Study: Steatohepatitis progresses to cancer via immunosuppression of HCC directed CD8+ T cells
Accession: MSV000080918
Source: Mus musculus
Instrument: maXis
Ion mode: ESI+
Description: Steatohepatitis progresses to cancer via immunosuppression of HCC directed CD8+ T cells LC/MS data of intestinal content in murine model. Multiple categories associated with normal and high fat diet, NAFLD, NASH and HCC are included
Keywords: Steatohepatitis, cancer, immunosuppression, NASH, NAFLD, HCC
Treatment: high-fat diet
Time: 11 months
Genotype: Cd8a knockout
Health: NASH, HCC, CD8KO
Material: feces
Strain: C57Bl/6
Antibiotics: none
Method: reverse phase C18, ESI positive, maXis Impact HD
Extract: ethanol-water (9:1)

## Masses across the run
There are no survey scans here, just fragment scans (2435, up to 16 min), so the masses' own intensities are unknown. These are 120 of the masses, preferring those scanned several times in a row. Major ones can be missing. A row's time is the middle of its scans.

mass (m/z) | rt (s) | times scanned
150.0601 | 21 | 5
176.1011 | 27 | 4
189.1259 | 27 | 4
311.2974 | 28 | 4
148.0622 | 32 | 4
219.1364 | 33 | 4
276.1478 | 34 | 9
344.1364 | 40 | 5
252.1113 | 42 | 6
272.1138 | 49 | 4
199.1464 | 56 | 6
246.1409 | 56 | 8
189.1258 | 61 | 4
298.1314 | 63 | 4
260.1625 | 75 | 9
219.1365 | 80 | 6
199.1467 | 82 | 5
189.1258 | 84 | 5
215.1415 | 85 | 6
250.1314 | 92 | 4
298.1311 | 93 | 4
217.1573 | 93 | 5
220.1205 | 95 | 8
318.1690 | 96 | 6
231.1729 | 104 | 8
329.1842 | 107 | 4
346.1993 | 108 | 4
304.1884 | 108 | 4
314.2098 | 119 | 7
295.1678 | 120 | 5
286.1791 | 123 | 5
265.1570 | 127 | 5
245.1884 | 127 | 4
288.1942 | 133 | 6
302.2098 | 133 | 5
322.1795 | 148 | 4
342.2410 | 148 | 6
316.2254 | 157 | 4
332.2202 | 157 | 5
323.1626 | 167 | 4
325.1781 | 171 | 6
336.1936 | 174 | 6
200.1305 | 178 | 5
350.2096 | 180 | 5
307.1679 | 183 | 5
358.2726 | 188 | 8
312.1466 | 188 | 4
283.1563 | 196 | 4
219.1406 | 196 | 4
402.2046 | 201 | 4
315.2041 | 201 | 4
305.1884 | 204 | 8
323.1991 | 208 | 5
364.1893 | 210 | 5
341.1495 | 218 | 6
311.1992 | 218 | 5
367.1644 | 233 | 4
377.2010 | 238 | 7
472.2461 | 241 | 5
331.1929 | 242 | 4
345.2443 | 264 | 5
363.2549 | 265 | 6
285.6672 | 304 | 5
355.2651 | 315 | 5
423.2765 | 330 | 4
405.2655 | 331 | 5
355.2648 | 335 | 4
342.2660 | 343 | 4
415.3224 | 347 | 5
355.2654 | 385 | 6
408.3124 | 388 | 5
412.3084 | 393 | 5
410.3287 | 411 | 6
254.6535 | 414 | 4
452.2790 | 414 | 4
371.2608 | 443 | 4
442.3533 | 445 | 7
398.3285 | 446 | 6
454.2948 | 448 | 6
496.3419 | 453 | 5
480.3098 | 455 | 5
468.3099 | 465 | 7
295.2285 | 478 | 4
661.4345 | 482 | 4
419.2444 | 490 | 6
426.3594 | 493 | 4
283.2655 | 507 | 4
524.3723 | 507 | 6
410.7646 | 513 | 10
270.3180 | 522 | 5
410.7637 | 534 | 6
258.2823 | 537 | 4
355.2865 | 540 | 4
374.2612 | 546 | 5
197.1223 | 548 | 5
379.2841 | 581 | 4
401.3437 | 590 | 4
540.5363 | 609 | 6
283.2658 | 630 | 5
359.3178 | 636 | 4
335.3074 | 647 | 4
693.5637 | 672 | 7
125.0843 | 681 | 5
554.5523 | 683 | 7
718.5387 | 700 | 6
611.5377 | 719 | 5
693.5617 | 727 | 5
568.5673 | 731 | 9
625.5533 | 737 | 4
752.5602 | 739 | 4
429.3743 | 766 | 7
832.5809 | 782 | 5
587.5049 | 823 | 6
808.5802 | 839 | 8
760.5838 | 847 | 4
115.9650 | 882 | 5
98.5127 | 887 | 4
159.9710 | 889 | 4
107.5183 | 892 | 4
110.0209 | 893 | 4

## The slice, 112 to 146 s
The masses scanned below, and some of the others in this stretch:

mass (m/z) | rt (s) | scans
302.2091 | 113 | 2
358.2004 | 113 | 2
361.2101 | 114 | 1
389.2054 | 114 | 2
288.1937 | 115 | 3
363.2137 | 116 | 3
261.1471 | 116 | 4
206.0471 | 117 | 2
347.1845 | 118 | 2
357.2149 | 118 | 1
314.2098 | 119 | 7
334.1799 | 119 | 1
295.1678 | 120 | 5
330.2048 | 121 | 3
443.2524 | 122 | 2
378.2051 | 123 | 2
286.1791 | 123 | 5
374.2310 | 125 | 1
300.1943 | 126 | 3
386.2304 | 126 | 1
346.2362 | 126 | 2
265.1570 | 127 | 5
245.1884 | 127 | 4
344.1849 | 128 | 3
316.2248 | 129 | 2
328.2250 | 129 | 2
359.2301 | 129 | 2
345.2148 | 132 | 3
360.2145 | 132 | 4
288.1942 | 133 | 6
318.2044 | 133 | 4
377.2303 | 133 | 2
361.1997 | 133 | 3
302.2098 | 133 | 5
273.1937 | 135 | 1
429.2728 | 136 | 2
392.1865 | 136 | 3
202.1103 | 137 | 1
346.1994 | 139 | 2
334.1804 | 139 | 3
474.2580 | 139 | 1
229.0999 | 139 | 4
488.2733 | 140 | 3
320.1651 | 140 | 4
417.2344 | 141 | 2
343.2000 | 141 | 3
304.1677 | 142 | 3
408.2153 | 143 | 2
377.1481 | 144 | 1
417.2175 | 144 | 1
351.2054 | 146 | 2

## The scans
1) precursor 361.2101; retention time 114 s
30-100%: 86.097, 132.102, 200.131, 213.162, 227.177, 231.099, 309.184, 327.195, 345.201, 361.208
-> Best ion formula, uncertain: C15H29N4O6+. A better scan would help confirm this. Estimated probability 0.78.
Peak assignments: 361.208 = C15H29N4O6+ precursor; 231.099 = C9H15N2O5+ (loss of C6H14N2O); 227.177 = C12H23N2O2+ (loss of C3H6N2O4); 213.162 = C11H21N2O2+ (loss of C4H8N2O4); 200.131 = C10H18NO3+ (loss of C5H11N3O3); 132.102 = C6H14NO2+; 86.097 = C5H12N+

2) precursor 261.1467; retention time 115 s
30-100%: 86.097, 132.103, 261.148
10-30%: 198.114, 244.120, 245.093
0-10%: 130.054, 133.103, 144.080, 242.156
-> [M+H]+ of C11H20N2O5; a weak lead is gamma-Glutamylleucine, CC(C)CC(NC(=O)CCC(N)C(=O)O)C(=O)O or something close to it. Estimated probability 0.53. Likely class: Carboxylic acids and derivatives.
Peak assignments: 261.148 = C11H21N2O5+ precursor; 244.120 = C11H18NO5+ (loss of NH3); 198.114 = C10H16NO3+ (loss of CH5NO2); 133.103 = C10H13+; 132.103 = C6H14NO2+ (loss of C5H7NO3); 86.097 = C5H12N+ (loss of C6H9NO5)

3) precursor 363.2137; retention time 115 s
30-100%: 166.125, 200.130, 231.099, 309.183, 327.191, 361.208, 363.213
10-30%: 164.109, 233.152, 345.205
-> Best ion formula, uncertain: C16H31N2O7+. A better scan would help confirm this. Estimated probability 0.73.
Peak assignments: 345.205 = C16H29N2O6+ (loss of H2O); 327.191 = C16H27N2O5+ (loss of 2 H2O); 309.183 = C16H25N2O4+ (loss of 3 H2O); 233.152 = C10H21N2O4+ (loss of C6H10O3); 231.099 = C9H15N2O5+ (loss of C7H16O2); 200.130 = C10H18NO3+ (loss of C6H13NO4); 166.125 = C10H16NO+ (loss of C6H15NO6); 164.109 = C10H14NO+

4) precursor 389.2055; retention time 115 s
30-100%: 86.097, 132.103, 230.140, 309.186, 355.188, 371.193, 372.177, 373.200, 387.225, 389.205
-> Best ion formula, uncertain: C16H29N4O7+. A better scan would help confirm this. Estimated probability 0.88.
Peak assignments: 389.205 = C16H29N4O7+ precursor; 372.177 = C16H26N3O7+ (loss of NH3); 371.193 = C16H27N4O6+ (loss of H2O); 230.140 = C11H20NO4+ (loss of C5H9N3O3); 132.103 = C6H14NO2+; 86.097 = C5H12N+

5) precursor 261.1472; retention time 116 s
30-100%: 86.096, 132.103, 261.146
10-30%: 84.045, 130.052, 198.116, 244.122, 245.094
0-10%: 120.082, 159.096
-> [M+H]+ of C11H20N2O5; a weak lead is gamma-Glutamylleucine, CC(C)CC(NC(=O)CCC(N)C(=O)O)C(=O)O or something close to it. Estimated probability 0.63.
Peak assignments: 261.146 = C11H21N2O5+ precursor; 244.122 = C11H18NO5+ (loss of NH3); 198.116 = C10H16NO3+ (loss of CH5NO2); 132.103 = C6H14NO2+ (loss of C5H7NO3); 130.052 = C5H8NO3+ (loss of C6H13NO2); 120.082 = C8H10N+; 86.096 = C5H12N+ (loss of C6H9NO5); 84.045 = C4H6NO+ (loss of C7H15NO4)
Ranked candidates for C11H20N2O5 [M+H]+: gamma-Glutamylleucine, CC(C)CC(NC(=O)CCC(N)C(=O)O)C(=O)O: 36%; gamma-Glu-Ile, CCC(C)C(NC(=O)CCC(N)C(=O)O)C(=O)O: 11%; 2-[[(4S)-4-amino-4-carboxybutanoyl]amino]hexanoic acid, CCCCC(NC(=O)CCC(N)C(=O)O)C(=O)O: 3%; none of these: 50%

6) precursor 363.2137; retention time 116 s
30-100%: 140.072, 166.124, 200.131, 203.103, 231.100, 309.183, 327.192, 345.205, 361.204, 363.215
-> Best ion formula, uncertain: C16H31N2O7+. A better scan would help confirm this. Estimated probability 0.74.
Peak assignments: 363.215 = C16H31N2O7+ precursor; 345.205 = C16H29N2O6+ (loss of H2O); 327.192 = C16H27N2O5+ (loss of 2 H2O); 309.183 = C16H25N2O4+ (loss of 3 H2O); 231.100 = C9H15N2O5+ (loss of C7H16O2); 203.103 = C8H15N2O4+ (loss of C8H16O3); 200.131 = C10H18NO3+ (loss of C6H13NO4); 166.124 = C10H16NO+ (loss of C6H15NO6); 140.072 = C7H10NO2+

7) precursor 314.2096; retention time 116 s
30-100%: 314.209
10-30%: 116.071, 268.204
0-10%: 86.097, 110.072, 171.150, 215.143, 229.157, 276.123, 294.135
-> Best ion formula, uncertain: C15H28N3O4+. A better scan would help confirm this. Estimated probability 0.72.
Peak assignments: 314.209 = C15H28N3O4+ precursor; 268.204 = C14H26N3O2+ (loss of CH2O2); 229.157 = C11H21N2O3+ (loss of C4H7NO); 215.143 = C10H19N2O3+ (loss of C5H9NO); 171.150 = C9H19N2O+ (loss of C6H9NO3); 116.071 = C5H10NO2+ (loss of C10H18N2O2); 110.072 = C5H8N3+; 86.097 = C5H12N+

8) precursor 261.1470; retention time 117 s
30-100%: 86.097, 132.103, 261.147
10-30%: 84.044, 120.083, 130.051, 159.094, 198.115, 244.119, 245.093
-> [M+H]+ of C11H20N2O5; a weak lead is gamma-Glutamylleucine, CC(C)CC(NC(=O)CCC(N)C(=O)O)C(=O)O or something close to it. Estimated probability 0.58. Likely class: Carboxylic acids and derivatives.
Peak assignments: 261.147 = C11H21N2O5+ precursor; 244.119 = C11H18NO5+ (loss of NH3); 198.115 = C10H16NO3+ (loss of CH5NO2); 159.094 = C10H11N2+; 132.103 = C6H14NO2+ (loss of C5H7NO3); 130.051 = C5H8NO3+ (loss of C6H13NO2); 120.083 = C8H10N+; 86.097 = C5H12N+ (loss of C6H9NO5); 84.044 = C4H6NO+ (loss of C7H15NO4)
Ranked candidates for C11H20N2O5 [M+H]+: gamma-Glutamylleucine, CC(C)CC(NC(=O)CCC(N)C(=O)O)C(=O)O: 33%; gamma-Glu-Ile, CCC(C)C(NC(=O)CCC(N)C(=O)O)C(=O)O: 18%; 2-[[(4S)-4-amino-4-carboxybutanoyl]amino]hexanoic acid, CCCCC(NC(=O)CCC(N)C(=O)O)C(=O)O: 9%; Glu-Leu, CC(C)CC(NC(=O)C(N)CCC(=O)O)C(=O)O: 4%; none of these: 36%

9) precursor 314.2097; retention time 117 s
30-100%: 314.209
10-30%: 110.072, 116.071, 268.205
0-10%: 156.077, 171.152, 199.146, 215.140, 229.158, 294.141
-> Best ion formula, uncertain: C15H28N3O4+. A better scan would help confirm this. Estimated probability 0.68.
Peak assignments: 314.209 = C15H28N3O4+ precursor; 268.205 = C14H26N3O2+ (loss of CH2O2); 229.158 = C11H21N2O3+ (loss of C4H7NO); 215.140 = C10H19N2O3+ (loss of C5H9NO); 199.146 = C10H19N2O2+ (loss of C5H9NO2); 171.152 = C9H19N2O+ (loss of C6H9NO3); 156.077 = C6H10N3O2+ (loss of C9H18O2); 116.071 = C5H10NO2+ (loss of C10H18N2O2); 110.072 = C5H8N3+

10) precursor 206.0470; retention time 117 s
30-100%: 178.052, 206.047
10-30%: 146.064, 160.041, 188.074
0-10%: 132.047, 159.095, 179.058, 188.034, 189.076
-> Likely xanthurenic acid, O=C(O)c1cc(O)c2cccc(O)c2n1 (C10H7NO4, [M+H]+). Estimated probability 0.72. Likely class: Quinolines and derivatives.
Peak assignments: 206.047 = C10H8NO4+ precursor; 188.034 = C10H6NO3+ (loss of H2O); 178.052 = C9H8NO3+ (loss of CO); 160.041 = C9H6NO2+ (loss of CH2O2); 132.047 = C8H6NO+ (loss of C2H2O3)
Ranked candidates for C10H7NO4 [M+H]+: xanthurenic acid, O=C(O)c1cc(O)c2cccc(O)c2n1: 72%; none of these: 28%

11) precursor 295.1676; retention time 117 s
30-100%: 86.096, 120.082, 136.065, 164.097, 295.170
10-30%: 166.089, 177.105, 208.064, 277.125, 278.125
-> Likely H-Leu-Tyr-OH, CC(C)CC(N)C(=O)NC(Cc1ccc(O)cc1)C(=O)O or a close isomer (C15H22N2O4, [M+H]+). Estimated probability 0.77. Likely class: Carboxylic acids and derivatives.
Peak assignments: 295.170 = C15H23N2O4+ precursor; 208.064 = C10H10NO4+ (loss of C5H13N); 177.105 = C10H13N2O+ (loss of C5H10O3); 166.089 = C9H12NO2+ (loss of C6H11NO2); 120.082 = C8H10N+ (loss of C7H13NO4); 86.096 = C5H12N+
Ranked candidates for C15H22N2O4 [M+H]+: H-Leu-Tyr-OH, CC(C)CC(N)C(=O)NC(Cc1ccc(O)cc1)C(=O)O: 19%; Ile-Tyr, CCC(C)C(N)C(=O)NC(Cc1ccc(O)cc1)C(=O)O: 10%; none of these: 71%

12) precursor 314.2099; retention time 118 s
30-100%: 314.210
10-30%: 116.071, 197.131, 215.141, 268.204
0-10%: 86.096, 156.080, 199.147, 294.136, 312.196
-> Best ion formula, uncertain: C15H28N3O4+. A better scan would help confirm this. Estimated probability 0.73.
Peak assignments: 314.210 = C15H28N3O4+ precursor; 268.204 = C14H26N3O2+ (loss of CH2O2); 215.141 = C10H19N2O3+ (loss of C5H9NO); 199.147 = C10H19N2O2+ (loss of C5H9NO2); 197.131 = C10H17N2O2+ (loss of C5H11NO2); 116.071 = C5H10NO2+ (loss of C10H18N2O2); 86.096 = C5H12N+

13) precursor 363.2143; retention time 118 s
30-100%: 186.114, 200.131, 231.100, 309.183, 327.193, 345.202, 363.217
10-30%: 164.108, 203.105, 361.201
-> Best ion formula, uncertain: C16H31N2O7+. A better scan would help confirm this. Estimated probability 0.76.
Peak assignments: 363.217 = C16H31N2O7+ precursor; 345.202 = C16H29N2O6+ (loss of H2O); 327.193 = C16H27N2O5+ (loss of 2 H2O); 309.183 = C16H25N2O4+ (loss of 3 H2O); 231.100 = C9H15N2O5+ (loss of C7H16O2); 203.105 = C8H15N2O4+ (loss of C8H16O3); 200.131 = C10H18NO3+ (loss of C6H13NO4); 186.114 = C9H16NO3+ (loss of C7H15NO4); 164.108 = C10H14NO+

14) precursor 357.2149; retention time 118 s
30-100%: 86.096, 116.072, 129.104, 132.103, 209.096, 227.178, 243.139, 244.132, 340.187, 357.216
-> Likely formula C16H28N4O5 ([M+H]+, ion C16H29N4O5+). A better scan would help confirm this. Estimated probability 0.76.
Peak assignments: 357.216 = C16H29N4O5+ precursor; 340.187 = C16H26N3O5+ (loss of NH3); 244.132 = C10H18N3O4+ (loss of C6H11NO); 227.178 = C12H23N2O2+ (loss of C4H6N2O3); 132.103 = C6H14NO2+; 129.104 = C6H13N2O+; 116.072 = C5H10NO2+; 86.096 = C5H12N+

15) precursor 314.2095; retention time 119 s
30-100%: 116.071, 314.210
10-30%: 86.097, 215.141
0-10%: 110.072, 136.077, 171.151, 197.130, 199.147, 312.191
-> Best ion formula, uncertain: C15H28N3O4+. A better scan would help confirm this. Estimated probability 0.65.
Peak assignments: 314.210 = C15H28N3O4+ precursor; 215.141 = C10H19N2O3+ (loss of C5H9NO); 199.147 = C10H19N2O2+ (loss of C5H9NO2); 197.130 = C10H17N2O2+ (loss of C5H11NO2); 171.151 = C9H19N2O+ (loss of C6H9NO3); 136.077 = C8H10NO+ (loss of C7H18N2O3); 116.071 = C5H10NO2+ (loss of C10H18N2O2); 110.072 = C5H8N3+; 86.097 = C5H12N+

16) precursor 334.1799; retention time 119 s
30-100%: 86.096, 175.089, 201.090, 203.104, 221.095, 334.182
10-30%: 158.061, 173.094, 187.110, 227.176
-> Likely formula C17H23N3O4 ([M+H]+, ion C17H24N3O4+). A better scan would help confirm this. Estimated probability 0.70.
Peak assignments: 334.182 = C17H24N3O4+ precursor; 203.104 = C8H15N2O4+ (loss of C9H9N); 201.090 = C8H13N2O4+ (loss of C9H11N); 187.110 = C8H15N2O3+ (loss of C9H9NO); 175.089 = C10H11N2O+ (loss of C7H13NO3); 173.094 = C7H13N2O3+ (loss of C10H11NO); 158.061 = C10H8NO+ (loss of C7H16N2O3); 86.096 = C5H12N+

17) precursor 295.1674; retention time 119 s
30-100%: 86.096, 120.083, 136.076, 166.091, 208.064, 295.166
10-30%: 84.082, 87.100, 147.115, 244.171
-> [M+H]+ of C15H22N2O4; a weak lead is H-Leu-Tyr-OH, CC(C)CC(N)C(=O)NC(Cc1ccc(O)cc1)C(=O)O or something close to it. Estimated probability 0.58.
Peak assignments: 295.166 = C15H23N2O4+ precursor; 208.064 = C10H10NO4+ (loss of C5H13N); 147.115 = C6H15N2O2+ (loss of C9H8O2); 136.076 = C8H10NO+ (loss of C7H13NO3); 120.083 = C8H10N+ (loss of C7H13NO4); 86.096 = C5H12N+; 84.082 = C5H10N+

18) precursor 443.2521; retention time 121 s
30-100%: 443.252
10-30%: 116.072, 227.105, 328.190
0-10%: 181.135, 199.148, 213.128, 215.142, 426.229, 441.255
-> Likely formula C20H34N4O7 ([M+H]+, ion C20H35N4O7+). Estimated probability 0.78.
Peak assignments: 443.252 = C20H35N4O7+ precursor; 426.229 = C20H32N3O7+ (loss of NH3); 328.190 = C15H26N3O5+ (loss of C5H9NO2); 227.105 = C10H15N2O4+; 215.142 = C10H19N2O3+; 213.128 = C15H17O+; 181.135 = C10H17N2O+; 116.072 = C5H10NO2+

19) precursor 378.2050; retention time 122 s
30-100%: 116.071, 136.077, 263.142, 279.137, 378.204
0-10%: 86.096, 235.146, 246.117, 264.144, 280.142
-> [M+H]+ of C19H27N3O5; a weak lead is Val-Tyr-Pro, CC(C)C(N)C(=O)NC(Cc1ccc(O)cc1)C(=O)N1CCCC1C(=O)O or something close to it. Estimated probability 0.52. Likely class: Carboxylic acids and derivatives.
Peak assignments: 378.204 = C19H28N3O5+ precursor; 279.137 = C14H19N2O4+ (loss of C5H9NO); 263.142 = C14H19N2O3+ (loss of C5H9NO2); 235.146 = C13H19N2O2+ (loss of C6H9NO3); 136.077 = C8H10NO+; 116.071 = C5H10NO2+; 86.096 = C5H12N+
Ranked candidates for C19H27N3O5 [M+H]+: Val-Tyr-Pro, CC(C)C(N)C(=O)NC(Cc1ccc(O)cc1)C(=O)N1CCCC1C(=O)O: 13%; NCCCCC(=O)NC(Cc1ccc(O)cc1)C(=O)N1CCCC1C(=O)O (in silico): 11%; Tyr-Val-Pro, CC(C)C(NC(=O)C(N)Cc1ccc(O)cc1)C(=O)N1CCCC1C(=O)O: 7%; none of these: 69%

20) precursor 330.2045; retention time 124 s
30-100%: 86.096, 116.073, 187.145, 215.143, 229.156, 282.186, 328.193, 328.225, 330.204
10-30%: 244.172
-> Best ion formula, uncertain: C15H28N3O5+. A better scan would help confirm this. Estimated probability 0.70.
Peak assignments: 330.204 = C15H28N3O5+ precursor; 282.186 = C14H24N3O3+ (loss of CH4O2); 229.156 = C11H21N2O3+ (loss of C4H7NO2); 187.145 = C9H19N2O2+ (loss of C6H9NO3); 116.073 = C5H10NO2+; 86.096 = C5H12N+
Ranked candidates for C15H27N3O5 [M+H]+: Thr-Ile-Pro, CCC(C)C(NC(=O)C(N)C(C)O)C(=O)N1CCCC1C(=O)O: 7%; Ile-Thr-Pro, CCC(C)C(N)C(=O)NC(C(=O)N1CCCC1C(=O)O)C(C)O: 6%; Leu-Thr-Pro, CC(C)CC(N)C(=O)NC(C(=O)N1CCCC1C(=O)O)C(C)O: 6%; Thr-Leu-Pro, CC(C)CC(NC(=O)C(N)C(C)O)C(=O)N1CCCC1C(=O)O: 6%; none of these: 75%

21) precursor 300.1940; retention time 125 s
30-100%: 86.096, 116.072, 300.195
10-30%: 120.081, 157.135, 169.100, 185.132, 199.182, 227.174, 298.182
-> Best ion formula, uncertain: C14H26N3O4+. Estimated probability 0.58.
Peak assignments: 300.195 = C14H26N3O4+ precursor; 199.182 = C11H23N2O+ (loss of C3H3NO3); 185.132 = C9H17N2O2+ (loss of C5H9NO2); 169.100 = C8H13N2O2+ (loss of C6H13NO2); 157.135 = C8H17N2O+ (loss of C6H9NO3); 120.081 = C8H10N+ (loss of C6H16N2O4); 116.072 = C5H10NO2+ (loss of C9H16N2O2); 86.096 = C5H12N+
Ranked candidates for C14H25N3O4 [M+H]+: Leu-Ala-Pro, CC(C)CC(N)C(=O)NC(C)C(=O)N1CCCC1C(=O)O: 20%; Ala-Leu-Pro, CC(C)CC(NC(=O)C(C)N)C(=O)N1CCCC1C(=O)O: 12%; Ile-Ala-Pro, CCC(C)C(N)C(=O)NC(C)C(=O)N1CCCC1C(=O)O: 8%; Ala-Ile-Pro, CCC(C)C(NC(=O)C(C)N)C(=O)N1CCCC1C(=O)O: 8%; none of these: 52%

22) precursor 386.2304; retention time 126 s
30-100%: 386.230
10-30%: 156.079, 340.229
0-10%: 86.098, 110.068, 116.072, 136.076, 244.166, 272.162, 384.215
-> Best ion formula, uncertain: C18H32N3O6+. A better scan would help confirm this. Estimated probability 0.78.
Peak assignments: 386.230 = C18H32N3O6+ precursor; 340.229 = C17H30N3O4+ (loss of CH2O2); 272.162 = C12H22N3O4+ (loss of C6H10O2); 244.166 = C11H22N3O3+ (loss of C7H10O3); 156.079 = C6H10N3O2+; 136.076 = C8H10NO+; 116.072 = C5H10NO2+; 86.098 = C5H12N+

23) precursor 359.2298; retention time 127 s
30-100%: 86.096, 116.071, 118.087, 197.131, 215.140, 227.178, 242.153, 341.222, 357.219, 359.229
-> Likely formula C16H30N4O5 ([M+H]+, ion C16H31N4O5+). Estimated probability 0.88.
Peak assignments: 359.229 = C16H31N4O5+ precursor; 341.222 = C16H29N4O4+ (loss of H2O); 242.153 = C11H20N3O3+ (loss of C5H11NO2); 227.178 = C12H23N2O2+ (loss of C4H8N2O3); 215.140 = C10H19N2O3+ (loss of C6H12N2O2); 197.131 = C10H17N2O2+ (loss of C6H14N2O3); 118.087 = C5H12NO2+; 116.071 = C5H10NO2+; 86.096 = C5H12N+

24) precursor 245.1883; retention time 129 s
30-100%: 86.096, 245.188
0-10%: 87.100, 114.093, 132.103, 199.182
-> Best ion formula, uncertain: C12H25N2O3+. Estimated probability 0.81. Likely class: Carboxylic acids and derivatives.
Peak assignments: 245.188 = C12H25N2O3+ precursor; 199.182 = C11H23N2O+ (loss of CH2O2); 132.103 = C6H14NO2+ (loss of C6H11NO); 86.096 = C5H12N+ (loss of C7H13NO3)
Ranked candidates for C12H24N2O3 [M+H]+: Leucylleucine, CC(C)CC(N)C(=O)NC(CC(C)C)C(=O)O: 14%; H-Leu-Ile-OH, CCC(C)C(NC(=O)C(N)CC(C)C)C(=O)O: 7%; none of these: 79%

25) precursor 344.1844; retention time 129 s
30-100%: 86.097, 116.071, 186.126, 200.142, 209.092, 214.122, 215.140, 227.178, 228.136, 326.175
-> Best ion formula, uncertain: C15H26N3O6+. A better scan would help confirm this. Estimated probability 0.76.
Peak assignments: 326.175 = C15H24N3O5+ (loss of H2O); 228.136 = C10H18N3O3+ (loss of C5H8O3); 227.178 = C12H23N2O2+ (loss of C3H3NO4); 215.140 = C10H19N2O3+ (loss of C5H7NO3); 200.142 = C9H18N3O2+ (loss of C6H8O4); 186.126 = C8H16N3O2+ (loss of C7H10O4); 116.071 = C5H10NO2+; 86.097 = C5H12N+

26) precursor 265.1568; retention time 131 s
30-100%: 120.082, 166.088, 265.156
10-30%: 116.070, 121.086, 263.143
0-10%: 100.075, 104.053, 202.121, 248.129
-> Best ion formula, uncertain: C14H21N2O3+. Estimated probability 0.61. Likely class: Carboxylic acids and derivatives.
Peak assignments: 265.156 = C14H21N2O3+ precursor; 248.129 = C14H18NO3+ (loss of NH3); 166.088 = C9H12NO2+ (loss of C5H9NO); 120.082 = C8H10N+ (loss of C6H11NO3); 116.070 = C5H10NO2+ (loss of C9H11NO); 100.075 = C5H10NO+ (loss of C9H11NO2)
Ranked candidates for C14H20N2O3 [M+H]+: 2-(5-aminopentanoylamino)-3-phenylpropanoic acid, NCCCCC(=O)NC(Cc1ccccc1)C(=O)O: 38%; 2-(4-aminopentanoylamino)-3-phenylpropanoic acid, CC(N)CCC(=O)NC(Cc1ccccc1)C(=O)O: 3%; none of these: 59%

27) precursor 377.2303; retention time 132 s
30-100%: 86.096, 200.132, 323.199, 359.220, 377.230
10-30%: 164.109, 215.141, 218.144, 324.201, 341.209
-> Likely formula C17H32N2O7 ([M+H]+, ion C17H33N2O7+). A better scan would help confirm this. Estimated probability 0.75.
Peak assignments: 377.230 = C17H33N2O7+ precursor; 359.220 = C17H31N2O6+ (loss of H2O); 341.209 = C17H29N2O5+ (loss of 2 H2O); 323.199 = C17H27N2O4+ (loss of 3 H2O); 215.141 = C10H19N2O3+ (loss of C7H14O4); 164.109 = C10H14NO+; 86.096 = C5H12N+

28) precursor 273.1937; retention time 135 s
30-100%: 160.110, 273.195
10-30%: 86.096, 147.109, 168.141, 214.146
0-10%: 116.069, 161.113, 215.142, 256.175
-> Likely formula C12H24N4O3 ([M+H]+, ion C12H25N4O3+). Estimated probability 0.90. Likely class: Carboxylic acids and derivatives. A better scan would help confirm this.
Peak assignments: 273.195 = C12H25N4O3+ precursor; 215.142 = C10H19N2O3+ (loss of C2H6N2); 214.146 = C11H20NO3+ (loss of CH5N3); 168.141 = C10H18NO+ (loss of C2H7N3O2); 160.110 = C6H14N3O2+ (loss of C6H11NO); 86.096 = C5H12N+ (loss of C7H13N3O3)
Ranked candidates for C12H24N4O3 [M+H]+: CCC(C)C(NC(=O)CCCCNC(=N)N)C(=O)O (in silico): 11%; CC(C)CC(NC(=O)CCCCNC(=N)N)C(=O)O (in silico): 7%; none of these: 82%

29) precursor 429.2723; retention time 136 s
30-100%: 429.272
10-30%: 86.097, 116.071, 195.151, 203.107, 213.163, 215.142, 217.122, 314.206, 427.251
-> Composition C20H37N4O6+; not identified further. Estimated probability 0.93. Likely class: Polypeptides. A better scan would help confirm this.
Peak assignments: 429.272 = C20H37N4O6+ precursor; 215.142 = C10H19N2O3+; 195.151 = C11H19N2O+; 116.071 = C5H10NO2+; 86.097 = C5H12N+

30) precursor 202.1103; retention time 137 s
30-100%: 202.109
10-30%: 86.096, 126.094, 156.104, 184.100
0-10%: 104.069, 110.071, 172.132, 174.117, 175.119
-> Best ion formula, uncertain: C9H16NO4+. May be an in-source fragment.

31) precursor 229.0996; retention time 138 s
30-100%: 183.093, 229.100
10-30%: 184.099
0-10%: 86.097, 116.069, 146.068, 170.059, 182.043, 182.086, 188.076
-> Best ion formula, uncertain: C13H13N2O2+. Estimated probability 0.76.
Peak assignments: 229.100 = C13H13N2O2+ precursor; 183.093 = C12H11N2+ (loss of CH2O2)
Ranked candidates for C13H12N2O2 [M+H]+: CC1=NC(C(=O)O)Cc2c1[nH]c1ccccc21: 31%; none of these: 69%

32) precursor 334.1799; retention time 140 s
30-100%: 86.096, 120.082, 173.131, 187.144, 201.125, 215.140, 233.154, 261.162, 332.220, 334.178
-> Best ion formula, uncertain: C17H24N3O4+. A better scan would help confirm this. Estimated probability 0.68.
Peak assignments: 334.178 = C17H24N3O4+ precursor; 261.162 = C15H21N2O2+ (loss of C2H3NO2); 215.140 = C10H19N2O3+ (loss of C7H5NO); 201.125 = C9H17N2O3+ (loss of C8H7NO); 187.144 = C9H19N2O2+ (loss of C8H5NO2); 173.131 = C8H17N2O2+ (loss of C9H7NO2); 120.082 = C8H10N+; 86.096 = C5H12N+
Ranked candidates for C17H23N3O4 [M+H]+: Ala-Pro-Phe, CC(N)C(=O)N1CCCC1C(=O)NC(Cc1ccccc1)C(=O)O: 8%; Pro-Ala-Phe, CC(NC(=O)C1CCCN1)C(=O)NC(Cc1ccccc1)C(=O)O: 4%; Ala-Phe-Pro, CC(N)C(=O)NC(Cc1ccccc1)C(=O)N1CCCC1C(=O)O: 4%; none of these: 84%

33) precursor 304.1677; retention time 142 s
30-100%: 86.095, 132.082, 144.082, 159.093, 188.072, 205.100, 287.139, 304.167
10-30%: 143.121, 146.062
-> Likely formula C16H21N3O3 ([M+H]+, ion C16H22N3O3+). Estimated probability 0.93. Likely class: Carboxylic acids and derivatives.
Peak assignments: 304.167 = C16H22N3O3+ precursor; 287.139 = C16H19N2O3+ (loss of NH3); 205.100 = C11H13N2O2+ (loss of C5H9NO); 188.072 = C11H10NO2+ (loss of C5H12N2O); 159.093 = C10H11N2+ (loss of C6H11NO3); 146.062 = C9H8NO+ (loss of C7H14N2O2); 144.082 = C10H10N+ (loss of C6H12N2O3); 143.121 = C7H15N2O+ (loss of C9H7NO2); 132.082 = C9H10N+ (loss of C7H12N2O3); 86.095 = C5H12N+
Ranked candidates for C16H21N3O3 [M+H]+: tryptophylvaline, CC(C)C(NC(=O)C(N)Cc1c[nH]c2ccccc12)C(=O)O: 11%; Val-trp, CC(C)C(N)C(=O)NC(Cc1c[nH]c2ccccc12)C(=O)O: 10%; none of these: 79%

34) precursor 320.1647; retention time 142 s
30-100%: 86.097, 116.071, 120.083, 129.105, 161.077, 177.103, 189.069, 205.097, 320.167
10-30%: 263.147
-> Likely formula C16H21N3O4 ([M+H]+, ion C16H22N3O4+). A better scan would help confirm this. Estimated probability 0.81.
Peak assignments: 205.097 = C11H13N2O2+ (loss of C5H9NO2); 189.069 = C10H9N2O2+ (loss of C6H13NO2); 177.103 = C10H13N2O+ (loss of C6H9NO3); 129.105 = C6H13N2O+ (loss of C10H9NO3); 120.083 = C8H10N+; 116.071 = C5H10NO2+; 86.097 = C5H12N+
Ranked candidates for C16H21N3O4 [M+H]+: Gly-Phe-Pro, NCC(=O)NC(Cc1ccccc1)C(=O)N1CCCC1C(=O)O: 8%; Gly-Pro-Phe, NCC(=O)N1CCCC1C(=O)NC(Cc1ccccc1)C(=O)O: 8%; none of these: 84%

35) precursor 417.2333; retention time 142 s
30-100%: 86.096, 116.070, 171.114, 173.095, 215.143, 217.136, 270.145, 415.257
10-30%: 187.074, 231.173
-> Best ion formula, uncertain: C18H33N4O7+. A better scan would help confirm this. Estimated probability 0.72.
Peak assignments: 270.145 = C12H20N3O4+ (loss of C6H13NO3); 231.173 = C11H23N2O3+ (loss of C7H10N2O4); 217.136 = C13H17N2O+; 187.074 = C7H11N2O4+; 173.095 = C7H13N2O3+; 171.114 = C8H15N2O2+; 86.096 = C5H12N+

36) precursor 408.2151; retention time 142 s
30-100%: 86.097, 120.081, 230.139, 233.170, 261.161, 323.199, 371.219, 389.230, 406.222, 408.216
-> Likely formula C20H29N3O6 ([M+H]+, ion C20H30N3O6+). A better scan would help confirm this. Estimated probability 0.79.
Peak assignments: 408.216 = C20H30N3O6+ precursor; 323.199 = C17H27N2O4+ (loss of C3H3NO2); 261.161 = C15H21N2O2+ (loss of C5H9NO4); 230.139 = C11H20NO4+ (loss of C9H10N2O2); 120.081 = C8H10N+; 86.097 = C5H12N+

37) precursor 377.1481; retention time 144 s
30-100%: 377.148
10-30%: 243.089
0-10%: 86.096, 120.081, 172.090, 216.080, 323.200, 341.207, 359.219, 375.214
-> Likely Riboflavin, Cc1cc2nc3c(=O)[nH]c(=O)nc-3n(CC(O)C(O)C(O)CO)c2cc1C (C17H20N4O6, [M+H]+). Estimated probability 0.77. Likely class: Pteridines and derivatives.
Peak assignments: 377.148 = C17H21N4O6+ precursor; 120.081 = C8H10N+; 86.096 = C5H12N+
Ranked candidates for C17H20N4O6 [M+H]+: Riboflavin, Cc1cc2nc3c(=O)[nH]c(=O)nc-3n(CC(O)C(O)C(O)CO)c2cc1C: 77%; Cc1cc2nc(-c3nnco3)c(=O)n(CC(O)C(O)C(O)CO)c2cc1C: 5%; Cc1cc2nc3[nH]c(=O)n(CC(O)C(O)C(O)CO)c(=O)c3nc2cc1C: 5%; none of these: 13%

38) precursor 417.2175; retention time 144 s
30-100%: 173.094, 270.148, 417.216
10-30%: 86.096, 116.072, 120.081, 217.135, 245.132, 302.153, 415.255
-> Likely NC(Cc1ccccc1)C(=O)N1CCCC1C(=O)NCC(=O)N1CCCC1C(=O)O or a close isomer (C21H28N4O5, [M+H]+). Estimated probability 0.70.
Peak assignments: 417.216 = C21H29N4O5+ precursor; 302.153 = C16H20N3O3+ (loss of C5H9NO2); 217.135 = C13H17N2O+; 173.094 = C7H13N2O3+; 120.081 = C8H10N+; 116.072 = C5H10NO2+; 86.096 = C5H12N+

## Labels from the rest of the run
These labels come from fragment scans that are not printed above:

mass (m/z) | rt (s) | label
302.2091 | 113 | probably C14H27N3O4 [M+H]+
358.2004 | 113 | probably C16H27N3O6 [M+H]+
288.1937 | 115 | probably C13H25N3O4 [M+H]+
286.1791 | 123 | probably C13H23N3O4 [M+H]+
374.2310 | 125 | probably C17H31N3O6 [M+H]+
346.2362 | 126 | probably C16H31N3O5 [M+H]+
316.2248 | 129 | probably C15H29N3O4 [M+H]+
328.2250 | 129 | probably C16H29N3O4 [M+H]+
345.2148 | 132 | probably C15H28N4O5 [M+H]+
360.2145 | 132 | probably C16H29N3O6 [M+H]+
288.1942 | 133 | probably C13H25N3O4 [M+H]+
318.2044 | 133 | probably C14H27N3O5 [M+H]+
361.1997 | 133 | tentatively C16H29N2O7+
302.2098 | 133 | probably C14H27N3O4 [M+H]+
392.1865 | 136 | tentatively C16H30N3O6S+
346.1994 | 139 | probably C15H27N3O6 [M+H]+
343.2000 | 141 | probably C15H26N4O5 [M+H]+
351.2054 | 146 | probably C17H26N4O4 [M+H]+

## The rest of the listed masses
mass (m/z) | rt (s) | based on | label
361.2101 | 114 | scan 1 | tentatively C15H29N4O6+
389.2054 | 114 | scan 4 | tentatively C16H29N4O7+
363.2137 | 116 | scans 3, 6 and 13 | tentatively C16H31N2O7+
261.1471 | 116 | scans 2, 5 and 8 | tentatively gamma-Glutamylleucine or an isomer, C11H20N2O5 [M+H]+
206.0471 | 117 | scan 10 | likely xanthurenic acid, C10H7NO4 [M+H]+
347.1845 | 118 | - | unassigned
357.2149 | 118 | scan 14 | probably C16H28N4O5 [M+H]+
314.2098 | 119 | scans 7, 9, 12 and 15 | tentatively C15H28N3O4+
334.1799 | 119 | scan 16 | probably C17H23N3O4 [M+H]+
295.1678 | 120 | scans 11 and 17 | likely H-Leu-Tyr-OH or an isomer, C15H22N2O4 [M+H]+
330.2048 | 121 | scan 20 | tentatively C15H28N3O5+
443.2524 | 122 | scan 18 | probably C20H34N4O7 [M+H]+
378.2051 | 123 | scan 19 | tentatively Val-Tyr-Pro or an isomer, C19H27N3O5 [M+H]+
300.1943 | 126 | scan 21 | tentatively C14H26N3O4+
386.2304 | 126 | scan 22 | tentatively C18H32N3O6+
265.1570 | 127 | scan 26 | tentatively C14H21N2O3+
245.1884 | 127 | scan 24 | tentatively C12H25N2O3+
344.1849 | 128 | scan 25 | tentatively C15H26N3O6+
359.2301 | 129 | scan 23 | probably C16H30N4O5 [M+H]+
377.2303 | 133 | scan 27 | probably C17H32N2O7 [M+H]+
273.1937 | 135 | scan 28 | probably C12H24N4O3 [M+H]+
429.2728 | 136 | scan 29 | probably C20H37N4O6+
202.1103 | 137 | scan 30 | tentatively C9H16NO4+
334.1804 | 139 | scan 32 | tentatively C17H24N3O4+
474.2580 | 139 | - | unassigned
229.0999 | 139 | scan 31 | tentatively C13H13N2O2+
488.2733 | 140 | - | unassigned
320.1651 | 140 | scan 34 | probably C16H21N3O4 [M+H]+
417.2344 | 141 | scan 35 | tentatively C18H33N4O7+
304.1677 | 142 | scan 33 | probably C16H21N3O3 [M+H]+
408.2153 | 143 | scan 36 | probably C20H29N3O6 [M+H]+
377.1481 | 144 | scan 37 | likely Riboflavin, C17H20N4O6 [M+H]+
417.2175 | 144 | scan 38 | likely NC(Cc1ccccc1)C(=O)N1CCCC1C(=O)NCC(=O)N1CCCC1C(=O)O or an isomer, C21H28N4O5 [M+H]+